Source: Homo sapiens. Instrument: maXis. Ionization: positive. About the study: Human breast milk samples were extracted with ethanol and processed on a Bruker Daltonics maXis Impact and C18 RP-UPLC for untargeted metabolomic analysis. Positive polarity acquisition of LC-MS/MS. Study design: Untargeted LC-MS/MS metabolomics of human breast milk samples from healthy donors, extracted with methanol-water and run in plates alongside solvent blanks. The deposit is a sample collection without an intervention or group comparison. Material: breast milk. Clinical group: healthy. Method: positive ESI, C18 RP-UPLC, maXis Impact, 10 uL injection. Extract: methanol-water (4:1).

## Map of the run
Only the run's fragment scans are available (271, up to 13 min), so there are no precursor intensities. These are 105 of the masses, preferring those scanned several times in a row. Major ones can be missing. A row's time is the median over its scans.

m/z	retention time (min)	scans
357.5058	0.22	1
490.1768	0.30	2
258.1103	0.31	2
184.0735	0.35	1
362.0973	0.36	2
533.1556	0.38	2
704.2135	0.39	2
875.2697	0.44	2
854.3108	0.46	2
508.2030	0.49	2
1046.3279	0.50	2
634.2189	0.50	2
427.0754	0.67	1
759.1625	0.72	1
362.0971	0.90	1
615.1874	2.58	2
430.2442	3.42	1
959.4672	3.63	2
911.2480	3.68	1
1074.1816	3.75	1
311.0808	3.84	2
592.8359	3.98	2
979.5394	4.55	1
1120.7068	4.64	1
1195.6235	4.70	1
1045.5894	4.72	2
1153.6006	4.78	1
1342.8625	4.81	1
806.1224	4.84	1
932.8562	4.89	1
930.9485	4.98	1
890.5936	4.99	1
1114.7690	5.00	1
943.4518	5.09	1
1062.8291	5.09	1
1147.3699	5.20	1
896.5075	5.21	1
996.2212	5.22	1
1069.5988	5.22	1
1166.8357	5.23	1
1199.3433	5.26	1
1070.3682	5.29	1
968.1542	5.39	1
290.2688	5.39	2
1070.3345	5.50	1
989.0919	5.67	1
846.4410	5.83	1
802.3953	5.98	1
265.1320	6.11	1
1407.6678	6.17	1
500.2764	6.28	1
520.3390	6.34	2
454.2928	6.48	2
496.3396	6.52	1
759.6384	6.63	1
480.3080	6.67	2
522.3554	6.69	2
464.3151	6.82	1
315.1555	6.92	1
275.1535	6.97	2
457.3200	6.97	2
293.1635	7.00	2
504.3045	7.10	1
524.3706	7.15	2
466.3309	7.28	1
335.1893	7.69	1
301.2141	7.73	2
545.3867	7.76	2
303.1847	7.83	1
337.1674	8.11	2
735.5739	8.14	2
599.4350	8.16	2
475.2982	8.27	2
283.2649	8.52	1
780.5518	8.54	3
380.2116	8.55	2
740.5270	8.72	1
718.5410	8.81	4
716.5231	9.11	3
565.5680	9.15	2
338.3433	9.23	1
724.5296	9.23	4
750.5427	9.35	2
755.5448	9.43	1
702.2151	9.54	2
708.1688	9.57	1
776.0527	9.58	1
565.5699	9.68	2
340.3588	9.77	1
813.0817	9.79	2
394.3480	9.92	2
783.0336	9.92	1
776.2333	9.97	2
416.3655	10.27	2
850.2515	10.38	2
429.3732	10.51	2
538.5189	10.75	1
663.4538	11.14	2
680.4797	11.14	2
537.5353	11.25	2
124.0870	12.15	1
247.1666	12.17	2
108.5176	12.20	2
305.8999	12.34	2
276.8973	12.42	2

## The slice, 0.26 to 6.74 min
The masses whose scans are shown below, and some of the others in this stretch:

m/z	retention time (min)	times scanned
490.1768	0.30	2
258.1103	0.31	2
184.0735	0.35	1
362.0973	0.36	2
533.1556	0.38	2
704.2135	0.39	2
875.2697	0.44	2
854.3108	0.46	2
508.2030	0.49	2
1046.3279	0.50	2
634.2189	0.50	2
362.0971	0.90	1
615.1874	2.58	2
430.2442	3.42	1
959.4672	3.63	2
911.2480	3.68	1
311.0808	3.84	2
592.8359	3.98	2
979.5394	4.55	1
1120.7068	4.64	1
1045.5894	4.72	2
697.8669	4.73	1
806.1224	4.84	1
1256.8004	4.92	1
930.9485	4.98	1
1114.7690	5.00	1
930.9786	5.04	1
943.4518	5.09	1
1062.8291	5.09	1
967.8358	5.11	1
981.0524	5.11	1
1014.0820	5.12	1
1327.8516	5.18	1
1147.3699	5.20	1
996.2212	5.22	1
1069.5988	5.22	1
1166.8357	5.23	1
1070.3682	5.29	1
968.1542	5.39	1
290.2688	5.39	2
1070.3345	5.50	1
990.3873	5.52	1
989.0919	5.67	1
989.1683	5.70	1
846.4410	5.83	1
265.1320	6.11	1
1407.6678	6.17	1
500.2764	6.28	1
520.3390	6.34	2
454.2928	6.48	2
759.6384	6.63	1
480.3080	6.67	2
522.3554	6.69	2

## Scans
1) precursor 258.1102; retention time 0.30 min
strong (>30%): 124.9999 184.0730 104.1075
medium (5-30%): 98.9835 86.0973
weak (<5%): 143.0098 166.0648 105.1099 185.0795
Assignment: The ion is C8H21NO6P+. Likely class: Glycerophospholipids. This scan alone may not settle the call.
Peaks: 86.0973 C5H12N+; 104.1075 C5H14NO+; 124.9999 C2H6O4P+

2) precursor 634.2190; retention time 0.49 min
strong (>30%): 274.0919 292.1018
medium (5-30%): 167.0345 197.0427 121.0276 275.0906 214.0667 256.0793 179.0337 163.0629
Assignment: Tentatively Glycan 3'-Sialyllactose, CC(=O)NC1C(O)CC(OC2C(O)C(CO)OC(OC3C(CO)OC(O)C(O)C3O)C2O)(C(=O)O)OC1C(O)C(O)CO or a related isomer (C23H39NO19, [M+H]+). Likely class: Organooxygen compounds.
Peaks: 167.0345 C8H7O4+; 179.0337 C9H7O4+; 274.0919 C11H16NO7+

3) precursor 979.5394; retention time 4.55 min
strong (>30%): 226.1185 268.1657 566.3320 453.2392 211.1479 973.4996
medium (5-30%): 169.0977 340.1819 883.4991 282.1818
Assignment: By mass alone: 169.0977 C8H13N2O2+.

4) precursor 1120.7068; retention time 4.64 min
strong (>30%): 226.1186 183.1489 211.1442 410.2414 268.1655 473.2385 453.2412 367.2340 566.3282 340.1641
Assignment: Unknown.

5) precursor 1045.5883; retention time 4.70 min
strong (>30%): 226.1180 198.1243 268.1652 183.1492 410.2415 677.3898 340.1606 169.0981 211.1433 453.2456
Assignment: By mass alone: 169.0981 C8H13N2O2+.

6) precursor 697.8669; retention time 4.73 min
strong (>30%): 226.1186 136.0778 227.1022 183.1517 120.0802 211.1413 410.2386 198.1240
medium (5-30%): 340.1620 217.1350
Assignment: No annotation.

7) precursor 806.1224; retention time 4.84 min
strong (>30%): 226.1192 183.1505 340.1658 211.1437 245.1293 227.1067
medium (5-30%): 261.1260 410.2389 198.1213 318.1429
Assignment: No confident match or formula.

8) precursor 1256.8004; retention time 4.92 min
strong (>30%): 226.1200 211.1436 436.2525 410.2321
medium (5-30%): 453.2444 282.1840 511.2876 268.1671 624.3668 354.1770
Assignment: Tentatively CC=CCC(C)C(O)C1C(=O)NC(CCO)C(=O)N(C)CC(=O)N(C)C(CC(C)C)C(=O)NC(C(C)C)C(=O)N(C)C(CC(C)C)C(=O)NC(C)C(=O)NC(C)C(=O)N(C)C(CC(C)C)C(=O)N(C)C(CC(C)C)C(=O)N(C)C(C(C)C)C(=O)N1C or a related isomer (C62H111N11O13, [M+K]+). Likely class: Peptidomimetics.
Peaks: 211.1436 C9H17N5O+•; 226.1200 C10H16N3O3+; 268.1671 C13H22N3O3+; 282.1840 C14H29KNO2+

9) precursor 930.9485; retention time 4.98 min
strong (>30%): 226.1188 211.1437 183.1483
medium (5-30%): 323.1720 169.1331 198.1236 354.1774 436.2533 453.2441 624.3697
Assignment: Unknown.

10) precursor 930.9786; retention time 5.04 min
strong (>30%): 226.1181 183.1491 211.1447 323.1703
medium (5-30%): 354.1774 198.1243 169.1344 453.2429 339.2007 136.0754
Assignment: By mass alone: 169.1344 C9H17N2O+.

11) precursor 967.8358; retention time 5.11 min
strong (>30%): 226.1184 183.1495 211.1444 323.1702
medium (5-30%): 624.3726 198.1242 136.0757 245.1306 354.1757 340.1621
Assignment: No annotation.

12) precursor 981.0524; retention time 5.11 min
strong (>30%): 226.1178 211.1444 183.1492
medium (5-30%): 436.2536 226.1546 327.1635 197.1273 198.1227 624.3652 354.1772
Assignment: No confident match or formula.

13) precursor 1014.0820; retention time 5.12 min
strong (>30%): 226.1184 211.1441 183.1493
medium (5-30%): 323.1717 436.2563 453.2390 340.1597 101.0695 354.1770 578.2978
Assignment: Unassigned.

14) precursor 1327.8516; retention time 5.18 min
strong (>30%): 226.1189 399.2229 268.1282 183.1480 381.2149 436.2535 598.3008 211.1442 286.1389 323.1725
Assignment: No confident match or formula.

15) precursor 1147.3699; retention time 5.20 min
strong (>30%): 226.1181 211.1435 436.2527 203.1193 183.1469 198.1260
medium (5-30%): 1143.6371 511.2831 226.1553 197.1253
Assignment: No confident match or formula.

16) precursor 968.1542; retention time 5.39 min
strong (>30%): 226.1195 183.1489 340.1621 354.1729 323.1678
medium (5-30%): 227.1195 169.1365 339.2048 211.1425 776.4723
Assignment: Not annotated.

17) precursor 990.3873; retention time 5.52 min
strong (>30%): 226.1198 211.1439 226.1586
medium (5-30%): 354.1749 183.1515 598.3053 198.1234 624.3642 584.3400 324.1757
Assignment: Unassigned.

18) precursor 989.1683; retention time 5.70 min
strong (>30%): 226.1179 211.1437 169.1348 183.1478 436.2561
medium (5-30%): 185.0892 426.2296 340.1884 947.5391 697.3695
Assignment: By mass alone: 169.1348 C9H17N2O+.

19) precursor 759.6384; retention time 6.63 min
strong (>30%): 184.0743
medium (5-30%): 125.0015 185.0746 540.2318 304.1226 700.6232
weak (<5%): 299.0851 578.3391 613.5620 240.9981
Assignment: Level 3: SM 38:1;O2 | C43H87N2O6P | [M+H]+.
Peaks: 184.0743 C5H15NO4P+

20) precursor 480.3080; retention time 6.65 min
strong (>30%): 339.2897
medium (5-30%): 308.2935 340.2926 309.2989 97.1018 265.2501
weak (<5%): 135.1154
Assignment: [M+H]+ of LPE 18:1, C23H46NO7P (rule-based lipid annotation).
Peaks: 97.1018 C7H13+; 339.2897 C21H39O3+

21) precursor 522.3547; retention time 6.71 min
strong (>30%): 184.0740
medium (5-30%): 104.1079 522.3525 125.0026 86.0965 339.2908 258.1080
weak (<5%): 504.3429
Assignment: LPC 18:1, C26H52NO7P, [M+H]+; lysophosphatidylcholine by its class-specific fragments.
Peaks: 86.0965 C5H12N+; 104.1079 C5H14NO+; 184.0740 C5H15NO4P+; 339.2908 C21H39O3+; 522.3525 C26H53NO7P+ precursor

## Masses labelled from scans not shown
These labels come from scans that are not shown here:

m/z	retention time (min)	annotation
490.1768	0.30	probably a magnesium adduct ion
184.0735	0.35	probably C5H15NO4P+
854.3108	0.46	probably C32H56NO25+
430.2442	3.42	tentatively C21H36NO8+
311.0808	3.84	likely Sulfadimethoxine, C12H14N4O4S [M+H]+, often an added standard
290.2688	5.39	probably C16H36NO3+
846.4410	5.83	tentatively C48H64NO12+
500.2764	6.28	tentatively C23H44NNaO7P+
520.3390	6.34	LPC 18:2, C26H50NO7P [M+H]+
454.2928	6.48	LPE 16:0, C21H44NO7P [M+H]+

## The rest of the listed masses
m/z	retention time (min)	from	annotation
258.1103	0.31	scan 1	probably C8H21NO6P+
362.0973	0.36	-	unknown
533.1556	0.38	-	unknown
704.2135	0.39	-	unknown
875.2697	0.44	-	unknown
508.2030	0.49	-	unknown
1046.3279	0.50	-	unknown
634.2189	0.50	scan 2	tentatively Glycan 3'-Sialyllactose or an isomer, C23H39NO19 [M+H]+
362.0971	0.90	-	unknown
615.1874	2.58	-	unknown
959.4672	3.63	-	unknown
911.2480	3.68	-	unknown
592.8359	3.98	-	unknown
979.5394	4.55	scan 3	unknown
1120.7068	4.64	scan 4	unknown
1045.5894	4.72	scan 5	unknown
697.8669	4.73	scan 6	unknown
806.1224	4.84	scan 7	unknown
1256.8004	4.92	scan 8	tentatively CC=CCC(C)C(O)C1C(=O)NC(CCO)C(=O)N(C)CC(=O)N(C)C(CC(C)C)C(=O)NC(C(C)C)C(=O)N(C)C(CC(C)C)C(=O)NC(C)C(=O)NC(C)C(=O)N(C)C(CC(C)C)C(=O)N(C)C(CC(C)C)C(=O)N(C)C(C(C)C)C(=O)N1C or an isomer, C62H111N11O13 [M+K]+
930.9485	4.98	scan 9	unknown
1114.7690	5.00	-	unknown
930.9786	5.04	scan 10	unknown
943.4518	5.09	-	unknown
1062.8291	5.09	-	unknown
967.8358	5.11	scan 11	unknown
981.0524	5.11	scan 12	unknown
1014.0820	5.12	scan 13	unknown
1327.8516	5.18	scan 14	unknown
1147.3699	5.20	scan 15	unknown
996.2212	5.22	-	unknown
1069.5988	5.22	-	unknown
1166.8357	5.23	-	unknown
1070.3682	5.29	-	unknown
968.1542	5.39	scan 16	unknown
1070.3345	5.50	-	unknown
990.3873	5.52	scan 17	unknown
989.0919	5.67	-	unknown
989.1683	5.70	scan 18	unknown
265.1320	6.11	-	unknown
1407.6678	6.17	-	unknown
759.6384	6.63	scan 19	SM 38:1;O2, C43H87N2O6P [M+H]+
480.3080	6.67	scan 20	LPE 18:1, C23H46NO7P [M+H]+
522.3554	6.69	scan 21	LPC 18:1, C26H52NO7P [M+H]+